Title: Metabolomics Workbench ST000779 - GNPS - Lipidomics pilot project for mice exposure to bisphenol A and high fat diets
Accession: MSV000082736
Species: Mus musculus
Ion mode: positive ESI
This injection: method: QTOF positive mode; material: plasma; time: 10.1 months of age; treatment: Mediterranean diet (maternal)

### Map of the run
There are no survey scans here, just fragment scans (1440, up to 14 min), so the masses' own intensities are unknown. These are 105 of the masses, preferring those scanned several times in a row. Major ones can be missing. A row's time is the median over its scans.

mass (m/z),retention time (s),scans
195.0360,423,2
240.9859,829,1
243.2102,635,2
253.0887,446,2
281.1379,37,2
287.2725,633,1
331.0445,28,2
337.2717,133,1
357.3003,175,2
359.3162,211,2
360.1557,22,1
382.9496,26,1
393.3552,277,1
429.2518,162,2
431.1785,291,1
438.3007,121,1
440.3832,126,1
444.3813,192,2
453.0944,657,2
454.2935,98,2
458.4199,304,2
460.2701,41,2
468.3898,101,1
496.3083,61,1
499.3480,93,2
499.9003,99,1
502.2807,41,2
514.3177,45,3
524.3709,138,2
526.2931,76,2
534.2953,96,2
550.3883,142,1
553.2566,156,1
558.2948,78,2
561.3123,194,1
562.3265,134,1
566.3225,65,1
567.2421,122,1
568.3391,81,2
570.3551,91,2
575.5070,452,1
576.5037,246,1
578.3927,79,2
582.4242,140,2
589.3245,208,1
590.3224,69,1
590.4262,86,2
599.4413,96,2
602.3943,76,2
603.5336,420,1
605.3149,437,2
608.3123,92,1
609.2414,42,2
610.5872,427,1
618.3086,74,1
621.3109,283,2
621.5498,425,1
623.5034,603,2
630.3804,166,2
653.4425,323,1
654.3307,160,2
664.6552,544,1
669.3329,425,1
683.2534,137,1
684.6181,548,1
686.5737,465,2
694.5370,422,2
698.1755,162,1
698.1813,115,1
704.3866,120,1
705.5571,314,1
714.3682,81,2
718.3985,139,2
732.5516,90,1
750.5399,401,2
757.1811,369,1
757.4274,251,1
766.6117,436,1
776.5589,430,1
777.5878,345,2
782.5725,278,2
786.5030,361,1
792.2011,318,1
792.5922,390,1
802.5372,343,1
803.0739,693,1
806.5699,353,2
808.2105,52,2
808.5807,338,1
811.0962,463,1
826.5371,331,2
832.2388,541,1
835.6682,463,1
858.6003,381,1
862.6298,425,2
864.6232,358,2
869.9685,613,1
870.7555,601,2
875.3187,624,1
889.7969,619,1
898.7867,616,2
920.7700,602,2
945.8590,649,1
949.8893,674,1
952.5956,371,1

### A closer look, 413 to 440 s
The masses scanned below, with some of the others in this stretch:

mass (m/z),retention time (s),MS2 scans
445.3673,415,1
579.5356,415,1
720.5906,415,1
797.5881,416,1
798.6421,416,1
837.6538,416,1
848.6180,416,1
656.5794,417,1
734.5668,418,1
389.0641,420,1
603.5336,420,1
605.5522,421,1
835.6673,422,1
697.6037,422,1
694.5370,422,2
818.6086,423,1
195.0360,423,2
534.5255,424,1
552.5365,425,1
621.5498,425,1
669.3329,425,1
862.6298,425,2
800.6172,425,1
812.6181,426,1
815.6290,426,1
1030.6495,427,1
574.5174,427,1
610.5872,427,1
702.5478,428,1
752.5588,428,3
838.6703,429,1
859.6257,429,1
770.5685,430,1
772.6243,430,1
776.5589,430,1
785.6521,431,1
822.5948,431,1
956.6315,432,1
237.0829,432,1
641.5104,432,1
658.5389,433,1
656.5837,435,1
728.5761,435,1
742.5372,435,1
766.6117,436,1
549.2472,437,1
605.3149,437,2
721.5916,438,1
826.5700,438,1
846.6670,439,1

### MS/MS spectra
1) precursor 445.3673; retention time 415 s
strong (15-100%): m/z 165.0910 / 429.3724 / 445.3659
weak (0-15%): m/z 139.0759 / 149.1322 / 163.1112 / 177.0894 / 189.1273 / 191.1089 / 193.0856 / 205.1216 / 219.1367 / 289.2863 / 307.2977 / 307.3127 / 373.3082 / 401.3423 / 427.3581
Composition C29H49O3+; not identified further. A better scan would help confirm this.

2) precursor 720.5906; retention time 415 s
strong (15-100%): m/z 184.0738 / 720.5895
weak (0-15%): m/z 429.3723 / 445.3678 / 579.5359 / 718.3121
Lipid: PC O-32:0 (C40H82NO7P, [M+H]+). Sum composition; the individual chains are not resolved.
Fragment ions:
- 720.5895: precursor
- 579.5359: C37H71O4+
- 184.0738: C5H15NO4P+

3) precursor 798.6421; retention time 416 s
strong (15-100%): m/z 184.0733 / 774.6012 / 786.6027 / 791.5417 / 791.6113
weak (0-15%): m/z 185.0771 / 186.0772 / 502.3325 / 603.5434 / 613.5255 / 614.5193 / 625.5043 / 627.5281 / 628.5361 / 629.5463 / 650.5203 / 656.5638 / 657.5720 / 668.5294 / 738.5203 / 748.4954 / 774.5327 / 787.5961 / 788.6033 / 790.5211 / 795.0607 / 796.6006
Lipid: PC O-38:3 (C46H88NO7P, [M+H]+). Only the total of carbons and double bonds is known.
Fragment ions:
- 502.3325: C26H49NO6P+
- 184.0733: C5H15NO4P+

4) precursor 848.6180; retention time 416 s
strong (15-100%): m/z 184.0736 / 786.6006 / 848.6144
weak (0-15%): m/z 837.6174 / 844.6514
Best ion formula, uncertain: C49H87NO8P+.

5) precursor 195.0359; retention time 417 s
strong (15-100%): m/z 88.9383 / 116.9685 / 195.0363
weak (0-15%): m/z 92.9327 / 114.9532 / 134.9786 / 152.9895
Likely inorganic or metal-containing ion.

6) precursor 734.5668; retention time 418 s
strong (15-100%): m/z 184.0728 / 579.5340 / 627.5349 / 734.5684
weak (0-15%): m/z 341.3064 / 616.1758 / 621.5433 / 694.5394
C40H81NO8P+; most likely C40H80NO8P as [M+H]+. No structure assigned. Class: Glycerophospholipids.
Fragment ions:
- 734.5684: precursor
- 694.5394: C37H77NO8P+
- 621.5433: C39H73O5+
- 579.5340: C37H71O4+
- 341.3064: C21H41O3+
- 184.0728: C5H15NO4P+
Possible structures for C40H80NO8P [M+H]+ (probability):
- CCCCCCCCCCCCCCCCC(=O)OCC(COP(=O)(O)OCCNC)OC(=O)CCCCCCCCCCCCCCCC: 0.48
- PE-NMe(16:0/18:0), CCCCCCCCCCCCCCCCCC(=O)OC(COC(=O)CCCCCCCCCCCCCCC)COP(=O)(O)OCCNC: 0.03
- other: 0.49

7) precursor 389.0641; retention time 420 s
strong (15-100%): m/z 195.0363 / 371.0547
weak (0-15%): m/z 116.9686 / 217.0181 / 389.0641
The ion at 195.0363 would be the monomer if this is a proton-bound dimer. Precursor loses H2O to 371.0547.

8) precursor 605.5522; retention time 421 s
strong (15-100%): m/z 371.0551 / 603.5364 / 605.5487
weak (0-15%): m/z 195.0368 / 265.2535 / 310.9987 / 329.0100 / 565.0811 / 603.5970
Best ion formula, uncertain: C39H73O4+.

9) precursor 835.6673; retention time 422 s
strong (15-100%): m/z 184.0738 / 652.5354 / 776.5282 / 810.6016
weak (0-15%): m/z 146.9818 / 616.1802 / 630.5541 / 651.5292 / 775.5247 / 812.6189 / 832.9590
Best ion formula, uncertain: C47H93N2NaO6P+. This spectrum alone may not be enough to confirm it.

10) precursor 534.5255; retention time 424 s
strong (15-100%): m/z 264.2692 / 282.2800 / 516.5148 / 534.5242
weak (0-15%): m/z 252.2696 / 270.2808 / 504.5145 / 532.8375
Composition C35H68NO2+; not identified further.
Fragment ions:
- 534.5242: precursor
- 516.5148: C35H66NO+
- 504.5145: C34H66NO+
- 282.2800: C18H36NO+
- 264.2692: C18H34N+
- 252.2696: C17H34N+

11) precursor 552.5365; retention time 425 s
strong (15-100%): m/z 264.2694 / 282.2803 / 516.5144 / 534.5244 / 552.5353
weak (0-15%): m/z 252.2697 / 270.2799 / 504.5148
Lipid: Cer 18:1;O2/17:0 (C35H69NO3, [M+H]+). Double-bond positions are not determined.
Fragment ions:
- 552.5353: precursor
- 534.5244: C35H68NO2+
- 516.5144: C35H66NO+
- 504.5148: C34H66NO+
- 282.2803: C18H36NO+
- 264.2694: C18H34N+
- 252.2697: C17H34N+

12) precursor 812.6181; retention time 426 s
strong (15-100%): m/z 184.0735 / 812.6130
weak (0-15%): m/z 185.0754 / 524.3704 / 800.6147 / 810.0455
PC 38:3, C46H86NO8P, [M+H]+; phosphatidylcholine by its class-specific fragments. Sum composition; the individual chains are not resolved.
Fragment ions:
- 812.6130: precursor
- 524.3704: C26H55NO7P+
- 184.0735: C5H15NO4P+

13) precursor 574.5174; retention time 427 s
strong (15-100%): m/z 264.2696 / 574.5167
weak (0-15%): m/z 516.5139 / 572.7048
Appears at about the same time as scan 11, and the two masses fit one molecule, C35H69NO3, as [M+H]+ there and [M+Na]+ here. So this ion is probably C35H69NNaO3+.
Fragment ions:
- 574.5167: precursor
- 264.2696: C18H34N+

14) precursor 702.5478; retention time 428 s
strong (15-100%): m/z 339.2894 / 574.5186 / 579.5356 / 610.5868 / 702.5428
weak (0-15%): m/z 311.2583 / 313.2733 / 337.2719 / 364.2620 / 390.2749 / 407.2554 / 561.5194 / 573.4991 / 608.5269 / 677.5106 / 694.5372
C39H77NO7P+; most likely C39H76NO7P as [M+H]+. No structure assigned. Class: Glycerophospholipids. A better scan would help confirm this.
Fragment ions:
- 702.5428: precursor
- 579.5356: C37H71O4+
- 574.5186: C37H68NO3+
- 339.2894: C21H39O3+
- 313.2733: C19H37O3+

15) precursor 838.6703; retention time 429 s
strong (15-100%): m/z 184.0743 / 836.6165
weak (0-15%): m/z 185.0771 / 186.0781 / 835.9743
Best ion formula, uncertain: C49H93NO7P+.
Fragment ions:
- 184.0743: C5H15NO4P+

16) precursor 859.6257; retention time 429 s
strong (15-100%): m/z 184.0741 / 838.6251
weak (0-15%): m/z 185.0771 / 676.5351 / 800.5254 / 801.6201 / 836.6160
Best ion formula, uncertain: C48H89N2NaO7P+. Another ion of the same compound would help confirm this. Some main peaks are unassigned, so the spectrum may be mixed.

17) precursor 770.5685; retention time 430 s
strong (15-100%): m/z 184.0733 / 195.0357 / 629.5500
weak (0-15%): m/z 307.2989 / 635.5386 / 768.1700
Composition C43H81NO8P+; not identified further. Class: Glycerophospholipids.
Fragment ions:
- 635.5386: C36H76O6P+
- 629.5500: C41H73O4+
- 184.0733: C5H15NO4P+

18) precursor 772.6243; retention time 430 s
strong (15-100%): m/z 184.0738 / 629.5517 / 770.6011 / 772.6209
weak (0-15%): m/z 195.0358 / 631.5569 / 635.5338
Lipid: PC O-36:2 (C44H86NO7P, [M+H]+).
Fragment ions:
- 772.6209: precursor
- 629.5517: C41H73O4+
- 184.0738: C5H15NO4P+

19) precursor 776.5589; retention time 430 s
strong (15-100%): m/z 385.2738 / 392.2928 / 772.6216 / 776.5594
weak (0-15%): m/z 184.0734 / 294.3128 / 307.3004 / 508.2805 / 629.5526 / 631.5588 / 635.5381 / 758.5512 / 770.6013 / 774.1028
Composition C45H79NO7P+; not identified further. Class: Glycerophospholipids.
Fragment ions:
- 776.5594: precursor
- 629.5526: C41H73O4+
- 508.2805: C27H43NO6P+
- 392.2928: C20H43NO4P+
- 184.0734: C5H15NO4P+

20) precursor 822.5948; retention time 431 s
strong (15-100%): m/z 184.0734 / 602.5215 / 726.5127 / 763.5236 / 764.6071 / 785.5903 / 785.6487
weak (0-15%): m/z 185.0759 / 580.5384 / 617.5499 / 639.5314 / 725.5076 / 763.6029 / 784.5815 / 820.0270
Best ion formula, uncertain: C47H85NO8P+. A better scan would help confirm this.

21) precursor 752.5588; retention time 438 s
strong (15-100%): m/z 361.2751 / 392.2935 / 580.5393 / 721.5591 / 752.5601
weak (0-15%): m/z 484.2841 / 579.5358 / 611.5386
Likely the lipid PE O-38:5 (C43H78NO7P, [M+H]+). A better scan would help confirm this.
Fragment ions:
- 752.5601: precursor
- 611.5386: C41H71O3+
- 579.5358: C37H71O4+
- 361.2751: C23H37O3+

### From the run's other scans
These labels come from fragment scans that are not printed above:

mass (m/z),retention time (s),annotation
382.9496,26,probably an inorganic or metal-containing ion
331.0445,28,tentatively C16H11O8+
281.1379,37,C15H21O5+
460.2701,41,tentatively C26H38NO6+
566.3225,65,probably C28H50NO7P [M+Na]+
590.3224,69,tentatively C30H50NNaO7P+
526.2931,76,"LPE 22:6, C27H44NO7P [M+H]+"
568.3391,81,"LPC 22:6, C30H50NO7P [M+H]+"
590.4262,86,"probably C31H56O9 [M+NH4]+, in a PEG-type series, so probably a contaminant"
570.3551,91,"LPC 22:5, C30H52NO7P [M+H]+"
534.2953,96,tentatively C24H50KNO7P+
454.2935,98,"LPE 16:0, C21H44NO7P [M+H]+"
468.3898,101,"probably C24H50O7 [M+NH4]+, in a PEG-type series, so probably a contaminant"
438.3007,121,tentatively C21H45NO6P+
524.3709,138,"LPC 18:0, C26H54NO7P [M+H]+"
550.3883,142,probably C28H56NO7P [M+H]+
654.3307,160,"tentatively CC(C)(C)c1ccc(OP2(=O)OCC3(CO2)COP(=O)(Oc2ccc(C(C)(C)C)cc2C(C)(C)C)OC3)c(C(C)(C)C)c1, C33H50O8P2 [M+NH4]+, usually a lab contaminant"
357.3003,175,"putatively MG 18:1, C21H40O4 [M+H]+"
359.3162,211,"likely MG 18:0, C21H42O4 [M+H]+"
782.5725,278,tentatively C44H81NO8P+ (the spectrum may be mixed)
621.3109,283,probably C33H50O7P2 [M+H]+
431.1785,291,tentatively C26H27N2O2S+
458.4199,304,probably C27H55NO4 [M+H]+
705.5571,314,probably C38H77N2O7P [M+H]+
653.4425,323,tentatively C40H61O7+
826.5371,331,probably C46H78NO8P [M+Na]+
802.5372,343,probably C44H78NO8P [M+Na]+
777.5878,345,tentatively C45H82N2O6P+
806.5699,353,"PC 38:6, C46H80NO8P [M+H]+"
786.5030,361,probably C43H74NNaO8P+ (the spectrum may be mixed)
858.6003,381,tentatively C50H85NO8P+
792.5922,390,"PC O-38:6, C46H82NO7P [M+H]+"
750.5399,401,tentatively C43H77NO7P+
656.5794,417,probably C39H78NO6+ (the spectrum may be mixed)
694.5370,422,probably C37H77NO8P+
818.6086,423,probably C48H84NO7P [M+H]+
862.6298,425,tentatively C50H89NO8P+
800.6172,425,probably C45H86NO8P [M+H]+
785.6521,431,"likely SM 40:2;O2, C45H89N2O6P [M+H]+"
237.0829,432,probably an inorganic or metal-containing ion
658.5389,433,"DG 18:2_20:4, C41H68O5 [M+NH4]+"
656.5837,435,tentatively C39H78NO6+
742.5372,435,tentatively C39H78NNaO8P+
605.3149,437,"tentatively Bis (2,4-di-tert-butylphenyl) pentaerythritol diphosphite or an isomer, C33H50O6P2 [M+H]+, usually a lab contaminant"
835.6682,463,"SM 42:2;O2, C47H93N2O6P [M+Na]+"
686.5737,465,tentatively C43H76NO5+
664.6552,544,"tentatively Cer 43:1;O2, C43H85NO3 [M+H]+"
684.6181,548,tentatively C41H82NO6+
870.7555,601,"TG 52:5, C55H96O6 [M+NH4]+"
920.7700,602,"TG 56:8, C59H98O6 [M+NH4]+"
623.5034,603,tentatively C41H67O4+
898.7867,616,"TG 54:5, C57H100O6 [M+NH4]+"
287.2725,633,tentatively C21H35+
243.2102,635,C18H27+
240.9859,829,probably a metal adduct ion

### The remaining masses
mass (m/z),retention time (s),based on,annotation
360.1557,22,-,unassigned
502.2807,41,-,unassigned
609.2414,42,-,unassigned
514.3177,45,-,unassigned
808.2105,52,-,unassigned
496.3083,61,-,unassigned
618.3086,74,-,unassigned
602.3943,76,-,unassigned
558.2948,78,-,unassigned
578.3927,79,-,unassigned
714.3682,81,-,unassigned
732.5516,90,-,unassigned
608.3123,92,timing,probably [M+K]+ of the molecule that gives 570.3551 (LPC 22:5)
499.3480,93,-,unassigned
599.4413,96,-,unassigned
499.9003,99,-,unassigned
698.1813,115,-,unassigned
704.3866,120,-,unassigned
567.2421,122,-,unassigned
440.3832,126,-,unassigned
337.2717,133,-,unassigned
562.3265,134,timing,probably [M+K]+ of the molecule that gives 524.3709 (LPC 18:0)
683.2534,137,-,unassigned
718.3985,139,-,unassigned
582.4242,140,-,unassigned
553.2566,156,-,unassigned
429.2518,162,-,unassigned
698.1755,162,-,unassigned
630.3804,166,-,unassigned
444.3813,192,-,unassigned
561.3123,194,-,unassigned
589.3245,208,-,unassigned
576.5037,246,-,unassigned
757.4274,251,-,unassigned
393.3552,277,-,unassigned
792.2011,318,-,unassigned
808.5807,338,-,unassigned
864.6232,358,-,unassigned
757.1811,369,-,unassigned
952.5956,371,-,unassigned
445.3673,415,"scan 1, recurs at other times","probably C29H49O3+ (perhaps background, or a peak's tail)"
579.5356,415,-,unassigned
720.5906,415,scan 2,"PC O-32:0, C40H82NO7P [M+H]+"
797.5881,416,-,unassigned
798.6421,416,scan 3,"PC O-38:3, C46H88NO7P [M+H]+"
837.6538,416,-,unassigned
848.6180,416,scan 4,tentatively C49H87NO8P+
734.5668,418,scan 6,probably C40H80NO8P [M+H]+
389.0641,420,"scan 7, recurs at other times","unassigned (perhaps background, or a peak's tail)"
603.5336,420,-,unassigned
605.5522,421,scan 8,tentatively C39H73O4+
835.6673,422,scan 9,tentatively C47H93N2NaO6P+
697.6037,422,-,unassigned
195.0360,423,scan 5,probably an inorganic or metal-containing ion
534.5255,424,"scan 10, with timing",probably [M+H-H2O]+ of the molecule that gives 552.5365 (Cer 18:1;O2/17:0)
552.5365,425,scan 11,"Cer 18:1;O2/17:0, C35H69NO3 [M+H]+"
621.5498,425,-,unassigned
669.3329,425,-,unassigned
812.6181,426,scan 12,"PC 38:3, C46H86NO8P [M+H]+"
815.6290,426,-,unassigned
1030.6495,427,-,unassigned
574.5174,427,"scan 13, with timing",probably [M+Na]+ of the molecule that gives 552.5365 (Cer 18:1;O2/17:0)
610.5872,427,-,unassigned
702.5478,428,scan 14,probably C39H76NO7P [M+H]+
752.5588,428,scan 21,"likely PE O-38:5, C43H78NO7P [M+H]+"
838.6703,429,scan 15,tentatively C49H93NO7P+
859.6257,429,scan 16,tentatively C48H89N2NaO7P+ (the spectrum may be mixed)
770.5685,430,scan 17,C43H81NO8P+
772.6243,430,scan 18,"PC O-36:2, C44H86NO7P [M+H]+"
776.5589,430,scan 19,C45H79NO7P+
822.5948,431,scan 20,tentatively C47H85NO8P+
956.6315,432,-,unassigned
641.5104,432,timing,probably [M+H]+ of the molecule that gives 658.5389 (DG 18:2_20:4)
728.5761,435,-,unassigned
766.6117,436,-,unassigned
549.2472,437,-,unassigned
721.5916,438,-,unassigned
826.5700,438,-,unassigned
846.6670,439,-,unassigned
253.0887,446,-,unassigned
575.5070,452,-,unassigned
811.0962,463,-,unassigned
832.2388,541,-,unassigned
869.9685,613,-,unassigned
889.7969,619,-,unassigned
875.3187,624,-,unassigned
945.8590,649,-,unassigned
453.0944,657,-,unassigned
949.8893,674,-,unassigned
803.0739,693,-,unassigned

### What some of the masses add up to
- At 91 s, 2 masses probably come from one molecule, LPC 22:5 (C30H52NO7P): 570.3551 [M+H]+ and 608.3123 [M+K]+.
- At 138 s, 2 masses probably come from one molecule, LPC 18:0 (C26H54NO7P): 524.3709 [M+H]+ and 562.3265 [M+K]+.
- At 425 s, 3 masses probably come from one molecule, Cer 18:1;O2/17:0 (C35H69NO3): 552.5365 [M+H]+, 574.5174 [M+Na]+ and 534.5255 [M+H-H2O]+.
- At 433 s, 2 masses probably come from one molecule, DG 18:2_20:4 (C41H68O5): 658.5389 [M+NH4]+ and 641.5104 [M+H]+.